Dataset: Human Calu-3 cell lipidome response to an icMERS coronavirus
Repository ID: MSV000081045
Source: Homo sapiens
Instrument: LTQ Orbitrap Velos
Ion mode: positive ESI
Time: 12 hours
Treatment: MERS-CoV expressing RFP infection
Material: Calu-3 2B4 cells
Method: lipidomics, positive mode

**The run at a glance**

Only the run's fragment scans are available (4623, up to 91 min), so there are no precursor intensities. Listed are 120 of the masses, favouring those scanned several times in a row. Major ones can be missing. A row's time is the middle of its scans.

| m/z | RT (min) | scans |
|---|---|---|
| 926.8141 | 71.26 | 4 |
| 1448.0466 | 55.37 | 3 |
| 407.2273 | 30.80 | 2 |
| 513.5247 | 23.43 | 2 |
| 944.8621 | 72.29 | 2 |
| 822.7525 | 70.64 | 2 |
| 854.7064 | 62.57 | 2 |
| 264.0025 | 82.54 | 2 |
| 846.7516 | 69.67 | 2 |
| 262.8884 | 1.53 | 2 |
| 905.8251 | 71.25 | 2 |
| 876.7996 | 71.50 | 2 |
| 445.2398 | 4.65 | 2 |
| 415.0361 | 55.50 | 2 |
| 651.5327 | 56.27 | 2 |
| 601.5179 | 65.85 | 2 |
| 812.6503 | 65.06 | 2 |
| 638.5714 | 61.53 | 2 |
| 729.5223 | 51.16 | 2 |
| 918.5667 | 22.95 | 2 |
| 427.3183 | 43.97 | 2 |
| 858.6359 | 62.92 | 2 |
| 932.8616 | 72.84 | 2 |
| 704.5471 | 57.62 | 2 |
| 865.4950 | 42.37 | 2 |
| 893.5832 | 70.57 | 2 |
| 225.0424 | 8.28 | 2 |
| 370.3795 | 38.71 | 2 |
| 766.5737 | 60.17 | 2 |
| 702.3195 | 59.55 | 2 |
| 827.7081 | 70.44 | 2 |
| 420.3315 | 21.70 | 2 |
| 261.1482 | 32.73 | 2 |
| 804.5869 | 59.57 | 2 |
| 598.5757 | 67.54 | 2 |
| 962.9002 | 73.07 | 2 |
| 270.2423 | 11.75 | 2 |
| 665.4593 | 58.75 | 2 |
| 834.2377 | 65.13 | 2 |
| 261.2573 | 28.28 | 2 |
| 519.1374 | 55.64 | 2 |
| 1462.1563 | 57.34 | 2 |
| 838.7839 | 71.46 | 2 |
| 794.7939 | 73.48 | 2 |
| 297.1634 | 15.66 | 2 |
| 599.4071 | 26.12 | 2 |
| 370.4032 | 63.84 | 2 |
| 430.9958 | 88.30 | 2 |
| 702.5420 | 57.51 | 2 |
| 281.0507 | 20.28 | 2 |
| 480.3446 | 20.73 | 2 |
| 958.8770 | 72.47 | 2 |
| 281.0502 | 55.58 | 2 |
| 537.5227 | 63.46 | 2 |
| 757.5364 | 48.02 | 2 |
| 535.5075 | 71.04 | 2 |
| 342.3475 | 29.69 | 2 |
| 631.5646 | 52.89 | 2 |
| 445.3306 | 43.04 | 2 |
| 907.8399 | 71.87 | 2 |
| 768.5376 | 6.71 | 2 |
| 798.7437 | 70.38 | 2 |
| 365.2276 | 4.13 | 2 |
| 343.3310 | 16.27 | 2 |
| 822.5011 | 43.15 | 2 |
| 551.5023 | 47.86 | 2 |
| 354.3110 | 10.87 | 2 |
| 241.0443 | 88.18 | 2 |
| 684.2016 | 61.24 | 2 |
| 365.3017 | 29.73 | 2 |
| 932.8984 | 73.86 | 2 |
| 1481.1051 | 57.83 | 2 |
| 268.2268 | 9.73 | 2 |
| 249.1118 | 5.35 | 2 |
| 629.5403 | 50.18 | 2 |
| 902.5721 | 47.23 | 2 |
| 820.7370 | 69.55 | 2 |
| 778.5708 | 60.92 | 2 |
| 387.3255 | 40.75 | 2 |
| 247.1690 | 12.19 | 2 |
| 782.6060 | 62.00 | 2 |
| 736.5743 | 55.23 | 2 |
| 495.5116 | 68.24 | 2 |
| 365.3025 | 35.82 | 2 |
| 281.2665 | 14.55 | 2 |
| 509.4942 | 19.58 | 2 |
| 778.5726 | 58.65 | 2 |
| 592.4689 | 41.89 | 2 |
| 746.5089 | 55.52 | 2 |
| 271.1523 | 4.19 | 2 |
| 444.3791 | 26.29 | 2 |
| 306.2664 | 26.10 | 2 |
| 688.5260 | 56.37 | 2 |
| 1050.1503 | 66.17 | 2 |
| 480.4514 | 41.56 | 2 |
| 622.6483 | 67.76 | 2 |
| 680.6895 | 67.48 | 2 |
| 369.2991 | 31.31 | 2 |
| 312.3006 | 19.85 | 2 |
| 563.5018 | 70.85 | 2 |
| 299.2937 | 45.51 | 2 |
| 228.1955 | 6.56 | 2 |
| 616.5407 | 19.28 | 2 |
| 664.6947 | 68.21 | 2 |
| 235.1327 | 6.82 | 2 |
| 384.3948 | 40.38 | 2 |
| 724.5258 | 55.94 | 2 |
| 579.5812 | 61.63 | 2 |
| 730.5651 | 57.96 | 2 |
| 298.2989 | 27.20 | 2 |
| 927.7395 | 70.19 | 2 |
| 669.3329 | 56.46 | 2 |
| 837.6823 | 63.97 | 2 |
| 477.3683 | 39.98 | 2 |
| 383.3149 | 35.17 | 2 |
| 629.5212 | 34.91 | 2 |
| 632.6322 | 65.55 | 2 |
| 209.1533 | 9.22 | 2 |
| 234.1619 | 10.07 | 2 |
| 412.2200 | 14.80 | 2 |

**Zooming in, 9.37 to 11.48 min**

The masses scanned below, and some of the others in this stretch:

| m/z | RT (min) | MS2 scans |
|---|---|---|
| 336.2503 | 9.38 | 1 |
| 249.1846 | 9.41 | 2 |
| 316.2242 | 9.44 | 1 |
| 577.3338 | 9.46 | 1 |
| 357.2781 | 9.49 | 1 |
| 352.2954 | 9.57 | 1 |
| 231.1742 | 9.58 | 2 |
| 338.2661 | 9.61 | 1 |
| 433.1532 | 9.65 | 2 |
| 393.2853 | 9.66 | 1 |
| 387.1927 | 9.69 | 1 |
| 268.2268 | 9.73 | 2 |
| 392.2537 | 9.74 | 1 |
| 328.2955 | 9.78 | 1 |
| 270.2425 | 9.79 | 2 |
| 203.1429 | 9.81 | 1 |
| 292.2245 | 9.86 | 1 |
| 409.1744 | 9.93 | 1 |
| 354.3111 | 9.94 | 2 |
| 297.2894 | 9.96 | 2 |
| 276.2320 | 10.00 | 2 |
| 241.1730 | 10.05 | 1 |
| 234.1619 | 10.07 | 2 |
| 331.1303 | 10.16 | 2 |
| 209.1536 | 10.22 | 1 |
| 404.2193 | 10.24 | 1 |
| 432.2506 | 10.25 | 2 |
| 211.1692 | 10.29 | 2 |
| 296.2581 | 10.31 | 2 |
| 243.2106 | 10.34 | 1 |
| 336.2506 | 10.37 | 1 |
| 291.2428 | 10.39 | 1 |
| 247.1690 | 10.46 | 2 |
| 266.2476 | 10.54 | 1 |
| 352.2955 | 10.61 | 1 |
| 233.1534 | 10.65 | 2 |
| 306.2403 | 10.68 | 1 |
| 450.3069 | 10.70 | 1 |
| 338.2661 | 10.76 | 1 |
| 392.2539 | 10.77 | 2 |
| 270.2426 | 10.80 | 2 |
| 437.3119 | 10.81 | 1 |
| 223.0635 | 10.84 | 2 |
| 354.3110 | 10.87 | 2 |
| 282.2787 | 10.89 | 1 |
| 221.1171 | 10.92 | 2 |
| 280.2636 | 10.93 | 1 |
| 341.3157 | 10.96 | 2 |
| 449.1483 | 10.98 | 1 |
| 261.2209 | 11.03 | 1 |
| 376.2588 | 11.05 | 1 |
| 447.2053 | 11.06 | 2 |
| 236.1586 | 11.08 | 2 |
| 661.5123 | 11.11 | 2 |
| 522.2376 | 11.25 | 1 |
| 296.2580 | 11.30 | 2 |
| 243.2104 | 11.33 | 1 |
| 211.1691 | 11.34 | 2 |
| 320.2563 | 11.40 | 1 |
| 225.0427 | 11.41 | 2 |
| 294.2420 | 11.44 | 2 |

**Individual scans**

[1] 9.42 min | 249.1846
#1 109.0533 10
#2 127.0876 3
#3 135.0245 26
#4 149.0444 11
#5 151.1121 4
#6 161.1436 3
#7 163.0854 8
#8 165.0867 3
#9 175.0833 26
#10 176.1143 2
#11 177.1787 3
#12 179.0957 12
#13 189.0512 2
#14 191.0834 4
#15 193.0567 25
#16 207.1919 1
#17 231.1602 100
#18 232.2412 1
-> Ion formula C16H25O2+; adduct and structure open. This scan alone may not settle the call. Some main peaks are unassigned, so the spectrum may be mixed.

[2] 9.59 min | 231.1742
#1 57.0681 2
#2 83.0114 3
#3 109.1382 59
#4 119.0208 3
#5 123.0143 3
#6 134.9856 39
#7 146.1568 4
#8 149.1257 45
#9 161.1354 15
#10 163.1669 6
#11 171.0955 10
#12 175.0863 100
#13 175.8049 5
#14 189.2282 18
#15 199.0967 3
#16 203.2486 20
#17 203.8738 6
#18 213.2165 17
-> Ion formula C16H23O+; adduct and structure open. This scan alone may not settle the call. Some main peaks are unassigned, so the spectrum may be mixed.

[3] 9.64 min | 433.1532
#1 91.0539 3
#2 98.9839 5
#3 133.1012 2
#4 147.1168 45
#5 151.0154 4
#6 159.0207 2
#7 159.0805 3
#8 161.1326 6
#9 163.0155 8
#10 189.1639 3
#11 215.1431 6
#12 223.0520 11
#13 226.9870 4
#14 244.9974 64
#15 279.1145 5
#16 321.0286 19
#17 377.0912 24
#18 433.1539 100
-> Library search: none. Candidate ion formulas, none certain: C19H31O7P2+ 0.28. Mass differences fit C4H8 to 377.0912. By mass alone: 161.1326 C12H17+, 147.1168 C11H15+.

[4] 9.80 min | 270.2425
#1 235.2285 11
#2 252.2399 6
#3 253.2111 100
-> Ion formula C16H32NO2+; adduct and structure open. Some main peaks are unassigned, so the spectrum may be mixed.

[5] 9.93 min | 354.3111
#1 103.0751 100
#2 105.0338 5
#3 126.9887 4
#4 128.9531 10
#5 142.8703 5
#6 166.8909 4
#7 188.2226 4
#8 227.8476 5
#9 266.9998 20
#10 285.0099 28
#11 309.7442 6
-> Reads as siloxane background ion. This scan alone may not settle the call. Estimated probability 0.93.

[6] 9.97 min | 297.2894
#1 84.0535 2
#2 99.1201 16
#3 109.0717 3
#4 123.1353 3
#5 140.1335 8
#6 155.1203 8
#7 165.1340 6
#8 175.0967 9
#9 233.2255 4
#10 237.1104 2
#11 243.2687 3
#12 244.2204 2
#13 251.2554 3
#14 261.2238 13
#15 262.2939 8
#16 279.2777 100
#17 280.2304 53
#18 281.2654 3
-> Ion formula probably C18H37N2O+.

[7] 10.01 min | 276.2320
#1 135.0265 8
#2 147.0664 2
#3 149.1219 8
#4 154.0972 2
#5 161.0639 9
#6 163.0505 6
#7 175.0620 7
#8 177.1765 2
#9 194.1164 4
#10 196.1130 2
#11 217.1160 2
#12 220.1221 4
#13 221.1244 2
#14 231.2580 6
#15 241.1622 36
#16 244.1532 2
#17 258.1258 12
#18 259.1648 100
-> Ion formula C18H30NO+; adduct and structure open. This scan alone may not settle the call. Some main peaks are unassigned, so the spectrum may be mixed.

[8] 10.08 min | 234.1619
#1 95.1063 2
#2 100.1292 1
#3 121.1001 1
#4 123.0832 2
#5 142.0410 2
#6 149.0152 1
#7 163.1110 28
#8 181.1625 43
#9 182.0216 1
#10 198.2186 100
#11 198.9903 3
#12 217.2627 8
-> Ion formula probably C12H25ClNO+. This scan alone may not settle the call. Some main peaks are unassigned, so the spectrum may be mixed.

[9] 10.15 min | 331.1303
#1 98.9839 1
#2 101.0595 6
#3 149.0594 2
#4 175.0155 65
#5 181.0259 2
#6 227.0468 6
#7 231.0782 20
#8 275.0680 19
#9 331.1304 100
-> Ion formula probably C15H24O6P+. Estimated probability 0.50.
Assigned peaks:
- 101.0595 = C5H9O2+
- 175.0155 = C6H8O4P+ (C9H16O2 lost)
- 227.0468 = C10H12O4P+ (C5H12O2 lost)
- 231.0782 = C10H16O4P+ (C5H8O2 lost)
- 275.0680 = C11H16O6P+ (C4H8 lost)
- 331.1304 = C15H24O6P+ precursor
Chance of each structure for C15H23O6P [M+H]+:
- CCCCOP(=O)(OCC1(CO)COC1)Oc1ccccc1 (in silico) 0.15
- other 0.85

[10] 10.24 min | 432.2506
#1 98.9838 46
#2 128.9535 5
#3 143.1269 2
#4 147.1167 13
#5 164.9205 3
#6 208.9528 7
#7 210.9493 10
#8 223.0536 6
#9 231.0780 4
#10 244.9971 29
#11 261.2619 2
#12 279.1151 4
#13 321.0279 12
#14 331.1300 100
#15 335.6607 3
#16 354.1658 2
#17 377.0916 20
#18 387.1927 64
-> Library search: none. Formula: undetermined. Mass differences fit C2H7N to 387.1927. By mass alone: 147.1167 C11H15+.

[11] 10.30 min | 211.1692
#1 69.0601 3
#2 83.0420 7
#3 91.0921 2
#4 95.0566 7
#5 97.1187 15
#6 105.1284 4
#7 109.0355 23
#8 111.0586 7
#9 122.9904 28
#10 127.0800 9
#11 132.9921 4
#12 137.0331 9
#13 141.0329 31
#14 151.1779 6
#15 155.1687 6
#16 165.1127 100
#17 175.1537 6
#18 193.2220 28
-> Ion formula C13H23O2+; adduct and structure open. This scan alone may not settle the call. Some main peaks are unassigned, so the spectrum may be mixed.

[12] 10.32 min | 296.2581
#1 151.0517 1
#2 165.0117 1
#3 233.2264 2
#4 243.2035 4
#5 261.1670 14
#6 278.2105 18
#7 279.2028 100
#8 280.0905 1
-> Ion formula C18H34NO2+; adduct and structure open. This scan alone may not settle the call. Some main peaks are unassigned, so the spectrum may be mixed.

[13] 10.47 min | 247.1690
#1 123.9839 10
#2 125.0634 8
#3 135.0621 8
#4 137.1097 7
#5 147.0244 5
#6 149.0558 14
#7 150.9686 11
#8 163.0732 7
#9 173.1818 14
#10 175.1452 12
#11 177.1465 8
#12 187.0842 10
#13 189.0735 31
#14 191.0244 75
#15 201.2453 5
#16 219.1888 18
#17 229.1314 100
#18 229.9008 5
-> Ion formula C16H23O2+; adduct and structure open. This scan alone may not settle the call. Some main peaks are unassigned, so the spectrum may be mixed.

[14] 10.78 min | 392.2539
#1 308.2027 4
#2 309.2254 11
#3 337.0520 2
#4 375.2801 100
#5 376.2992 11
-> Ion formula C21H34N3O4+; adduct and structure open. This scan alone may not settle the call. Some main peaks are unassigned, so the spectrum may be mixed.

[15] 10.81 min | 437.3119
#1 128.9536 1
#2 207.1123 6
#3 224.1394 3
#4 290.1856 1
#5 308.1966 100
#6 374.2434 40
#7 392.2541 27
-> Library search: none. Candidate ion formulas, none certain: C23H41N4O4+ 0.57. If right, neutral C23H40N4O4, [M+H]+. Under C23H41N4O4+: assigned ions: 392.2541 C21H34N3O4+, 374.2434 C21H32N3O3+, 308.1966 C16H26N3O3+, 207.1123 C11H15N2O2+. Mass differences fit C2H7N to 392.2541.

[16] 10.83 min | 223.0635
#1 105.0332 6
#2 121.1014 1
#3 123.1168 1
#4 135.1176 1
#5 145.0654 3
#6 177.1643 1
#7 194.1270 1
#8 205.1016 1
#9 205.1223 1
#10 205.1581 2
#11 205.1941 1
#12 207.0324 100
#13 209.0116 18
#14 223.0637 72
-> Reads as siloxane background ion. Estimated probability 0.95.

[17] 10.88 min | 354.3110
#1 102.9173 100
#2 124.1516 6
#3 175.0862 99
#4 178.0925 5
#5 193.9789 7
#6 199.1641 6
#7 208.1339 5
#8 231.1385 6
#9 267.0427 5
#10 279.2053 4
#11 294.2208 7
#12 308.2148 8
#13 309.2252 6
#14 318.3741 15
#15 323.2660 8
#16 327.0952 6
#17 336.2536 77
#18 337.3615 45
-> Reads as siloxane background ion. This scan alone may not settle the call. Estimated probability 0.93.

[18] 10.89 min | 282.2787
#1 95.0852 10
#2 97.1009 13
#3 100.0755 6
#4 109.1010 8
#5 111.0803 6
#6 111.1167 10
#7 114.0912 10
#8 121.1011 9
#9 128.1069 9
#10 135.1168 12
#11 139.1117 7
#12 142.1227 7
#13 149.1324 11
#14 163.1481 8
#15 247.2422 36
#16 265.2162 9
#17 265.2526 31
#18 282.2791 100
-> A weak lead: FA 18:1 amide, C18H35NO, [M+H]+. Estimated probability 0.61.
Assigned peaks:
- 95.0852 = C7H11+ (C11H25NO lost)
- 97.1009 = C7H13+ (C11H23NO lost)
- 100.0755 = C5H10NO+ (C13H26 lost)
- 109.1010 = C8H13+ (C10H23NO lost)
- 111.0803 = C7H11O+ (C11H25N lost)
- 111.1167 = C8H15+ (C10H21NO lost)
- 114.0912 = C6H12NO+ (C12H24 lost)
- 121.1011 = C9H13+
- 128.1069 = C7H14NO+ (C11H22 lost)
- 135.1168 = C10H15+
- 139.1117 = C9H15O+ (C9H21N lost)
- 142.1227 = C8H16NO+ (C10H20 lost)
- 149.1324 = C11H17+
- 247.2422 = C18H31+ (H2O + NH3 lost)
- 265.2526 = C18H33O+ (NH3 lost)
- 282.2791 = C18H36NO+ precursor

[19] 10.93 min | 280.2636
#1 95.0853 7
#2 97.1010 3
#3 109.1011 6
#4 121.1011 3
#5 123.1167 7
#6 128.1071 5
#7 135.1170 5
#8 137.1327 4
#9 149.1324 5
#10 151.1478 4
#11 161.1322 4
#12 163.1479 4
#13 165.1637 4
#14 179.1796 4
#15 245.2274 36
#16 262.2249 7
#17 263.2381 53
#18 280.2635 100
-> Ion formula C18H34NO+; adduct and structure open.

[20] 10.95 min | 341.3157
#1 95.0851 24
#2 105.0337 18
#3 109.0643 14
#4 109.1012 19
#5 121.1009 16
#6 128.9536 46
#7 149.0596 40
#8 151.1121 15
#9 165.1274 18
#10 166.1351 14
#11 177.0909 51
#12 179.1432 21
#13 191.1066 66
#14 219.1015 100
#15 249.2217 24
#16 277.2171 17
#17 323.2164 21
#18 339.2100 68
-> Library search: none. Formula: undetermined. By mass alone: 121.1009 C9H13+, 109.1012 C8H13+, 95.0851 C7H11+.

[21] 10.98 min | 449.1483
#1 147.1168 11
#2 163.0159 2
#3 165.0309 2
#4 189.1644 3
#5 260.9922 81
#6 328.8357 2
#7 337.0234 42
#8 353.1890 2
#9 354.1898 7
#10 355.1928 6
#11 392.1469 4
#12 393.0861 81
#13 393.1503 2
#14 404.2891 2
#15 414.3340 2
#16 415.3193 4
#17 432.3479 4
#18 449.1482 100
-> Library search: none. Formula: undetermined. Mass differences fit C4H8 to 393.0861. By mass alone: 147.1168 C11H15+.

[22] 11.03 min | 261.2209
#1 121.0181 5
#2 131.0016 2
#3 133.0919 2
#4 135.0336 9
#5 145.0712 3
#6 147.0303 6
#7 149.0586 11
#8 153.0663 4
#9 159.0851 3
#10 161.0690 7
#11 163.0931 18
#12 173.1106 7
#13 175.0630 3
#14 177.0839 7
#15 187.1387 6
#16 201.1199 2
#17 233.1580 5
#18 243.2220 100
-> Ion formula probably C18H29O+. This scan alone may not settle the call. Some main peaks are unassigned, so the spectrum may be mixed.

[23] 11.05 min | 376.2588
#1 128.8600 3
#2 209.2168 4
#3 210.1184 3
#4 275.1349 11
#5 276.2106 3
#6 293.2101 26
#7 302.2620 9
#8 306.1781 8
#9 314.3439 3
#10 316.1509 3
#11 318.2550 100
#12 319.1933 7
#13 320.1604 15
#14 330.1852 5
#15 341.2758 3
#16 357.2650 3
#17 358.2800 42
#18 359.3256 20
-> Ion formula probably C21H34N3O3+. This scan alone may not settle the call.

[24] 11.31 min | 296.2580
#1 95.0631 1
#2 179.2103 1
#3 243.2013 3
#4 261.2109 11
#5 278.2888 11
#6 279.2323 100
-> Likely formula C18H30O2 ([M+NH4]+, ion C18H34NO2+). This scan alone may not settle the call. Estimated probability 0.93.
Assigned peaks:
- 279.2323 = C18H31O2+ (NH3 lost)

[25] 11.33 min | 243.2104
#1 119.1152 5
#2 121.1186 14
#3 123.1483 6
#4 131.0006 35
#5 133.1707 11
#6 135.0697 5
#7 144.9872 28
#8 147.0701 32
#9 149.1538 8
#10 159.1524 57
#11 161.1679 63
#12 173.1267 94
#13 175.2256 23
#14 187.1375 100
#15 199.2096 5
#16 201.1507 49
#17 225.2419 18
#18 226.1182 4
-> Ion formula probably C18H27+. Possibly formed in the source. Some main peaks are unassigned, so the spectrum may be mixed.

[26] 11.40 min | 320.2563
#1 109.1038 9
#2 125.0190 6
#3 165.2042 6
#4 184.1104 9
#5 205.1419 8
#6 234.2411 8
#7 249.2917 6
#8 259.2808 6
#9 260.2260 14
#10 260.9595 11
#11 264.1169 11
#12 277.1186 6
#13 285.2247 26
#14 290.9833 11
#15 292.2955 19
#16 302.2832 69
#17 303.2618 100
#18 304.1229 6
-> Ion formula probably C18H35NNaO2+. Another ion of the same compound would help confirm this.

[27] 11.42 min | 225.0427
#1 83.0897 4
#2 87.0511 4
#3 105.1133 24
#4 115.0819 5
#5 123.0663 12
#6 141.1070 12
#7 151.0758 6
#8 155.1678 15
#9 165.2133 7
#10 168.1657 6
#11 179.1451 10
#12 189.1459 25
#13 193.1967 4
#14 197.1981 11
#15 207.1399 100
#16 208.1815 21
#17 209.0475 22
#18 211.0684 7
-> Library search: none. Formula: undetermined. By mass alone: 123.0663 C5H7N4+.

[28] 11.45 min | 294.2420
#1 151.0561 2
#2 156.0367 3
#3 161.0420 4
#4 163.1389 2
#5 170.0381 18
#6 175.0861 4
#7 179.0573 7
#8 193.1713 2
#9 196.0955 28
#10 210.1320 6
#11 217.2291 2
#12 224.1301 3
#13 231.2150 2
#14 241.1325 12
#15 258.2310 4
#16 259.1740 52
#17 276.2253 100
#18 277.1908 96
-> Ion formula probably C18H32NO2+. Some main peaks are unassigned, so the spectrum may be mixed.

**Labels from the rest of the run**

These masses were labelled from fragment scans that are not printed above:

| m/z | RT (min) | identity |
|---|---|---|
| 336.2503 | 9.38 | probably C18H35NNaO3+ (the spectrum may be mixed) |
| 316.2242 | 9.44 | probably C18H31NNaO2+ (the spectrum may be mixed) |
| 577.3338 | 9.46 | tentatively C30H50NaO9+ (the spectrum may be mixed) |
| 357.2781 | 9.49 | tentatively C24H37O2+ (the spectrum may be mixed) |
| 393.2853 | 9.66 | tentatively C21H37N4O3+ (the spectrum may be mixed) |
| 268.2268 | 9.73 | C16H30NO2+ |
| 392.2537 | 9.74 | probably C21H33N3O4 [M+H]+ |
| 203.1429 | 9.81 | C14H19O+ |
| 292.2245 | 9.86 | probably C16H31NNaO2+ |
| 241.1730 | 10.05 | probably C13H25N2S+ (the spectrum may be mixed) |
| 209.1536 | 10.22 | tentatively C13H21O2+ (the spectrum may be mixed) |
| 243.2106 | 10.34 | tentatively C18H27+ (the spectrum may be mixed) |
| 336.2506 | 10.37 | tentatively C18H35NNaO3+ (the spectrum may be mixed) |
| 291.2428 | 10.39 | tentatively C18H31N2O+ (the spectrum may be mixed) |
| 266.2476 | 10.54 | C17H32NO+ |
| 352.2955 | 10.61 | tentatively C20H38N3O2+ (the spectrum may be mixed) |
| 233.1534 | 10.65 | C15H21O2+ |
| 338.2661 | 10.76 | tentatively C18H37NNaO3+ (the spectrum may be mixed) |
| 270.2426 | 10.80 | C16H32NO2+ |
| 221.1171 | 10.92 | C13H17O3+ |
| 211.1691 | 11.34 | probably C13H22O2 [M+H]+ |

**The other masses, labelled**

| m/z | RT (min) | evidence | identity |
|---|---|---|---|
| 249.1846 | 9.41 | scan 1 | probably C16H25O2+ (the spectrum may be mixed) |
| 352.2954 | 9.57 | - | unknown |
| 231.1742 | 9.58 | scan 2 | probably C16H23O+ (the spectrum may be mixed) |
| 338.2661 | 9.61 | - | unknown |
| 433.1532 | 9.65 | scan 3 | unknown |
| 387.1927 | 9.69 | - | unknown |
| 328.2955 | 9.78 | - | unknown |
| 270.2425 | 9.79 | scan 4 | probably C16H32NO2+ (the spectrum may be mixed) |
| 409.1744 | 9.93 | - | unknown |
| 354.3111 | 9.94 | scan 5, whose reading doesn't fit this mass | unknown |
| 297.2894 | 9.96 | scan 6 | tentatively C18H37N2O+ |
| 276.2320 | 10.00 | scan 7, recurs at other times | probably C18H30NO+ (the spectrum may be mixed) (perhaps background, or a peak's tail) |
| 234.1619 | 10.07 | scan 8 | tentatively C12H25ClNO+ (the spectrum may be mixed) |
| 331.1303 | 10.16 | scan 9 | tentatively C15H24O6P+ |
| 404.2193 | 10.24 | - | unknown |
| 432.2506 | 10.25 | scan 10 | unknown |
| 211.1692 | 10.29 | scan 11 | probably C13H23O2+ (the spectrum may be mixed) |
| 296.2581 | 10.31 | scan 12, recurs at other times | probably C18H34NO2+ (the spectrum may be mixed) (perhaps background, or a peak's tail) |
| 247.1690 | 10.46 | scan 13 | probably C16H23O2+ (the spectrum may be mixed) |
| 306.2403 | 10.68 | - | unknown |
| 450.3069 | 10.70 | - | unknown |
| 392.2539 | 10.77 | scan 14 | probably C21H34N3O4+ (the spectrum may be mixed) |
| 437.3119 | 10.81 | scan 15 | unknown |
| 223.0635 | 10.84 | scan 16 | probably a siloxane background ion |
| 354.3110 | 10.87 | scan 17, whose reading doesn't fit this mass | unknown |
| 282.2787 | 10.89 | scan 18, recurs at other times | tentatively FA 18:1 amide, C18H35NO [M+H]+, usually a lab contaminant (perhaps background, or a peak's tail) |
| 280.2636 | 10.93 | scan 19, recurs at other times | probably C18H34NO+ (perhaps background, or a peak's tail) |
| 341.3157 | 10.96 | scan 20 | unknown |
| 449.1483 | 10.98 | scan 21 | unknown |
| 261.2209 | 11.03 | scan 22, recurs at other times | tentatively C18H29O+ (the spectrum may be mixed) (perhaps background, or a peak's tail) |
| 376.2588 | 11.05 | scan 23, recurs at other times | tentatively C21H34N3O3+ (perhaps background, or a peak's tail) |
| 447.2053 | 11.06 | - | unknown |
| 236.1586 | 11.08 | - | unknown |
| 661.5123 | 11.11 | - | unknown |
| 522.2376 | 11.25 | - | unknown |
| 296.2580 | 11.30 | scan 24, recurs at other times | probably C18H30O2 [M+NH4]+ (perhaps background, or a peak's tail) |
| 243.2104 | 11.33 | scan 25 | tentatively C18H27+ (the spectrum may be mixed) |
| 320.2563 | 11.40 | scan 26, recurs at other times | tentatively C18H35NNaO2+ (perhaps background, or a peak's tail) |
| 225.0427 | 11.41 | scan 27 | unknown |
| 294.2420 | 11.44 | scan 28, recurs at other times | tentatively C18H32NO2+ (the spectrum may be mixed) (perhaps background, or a peak's tail) |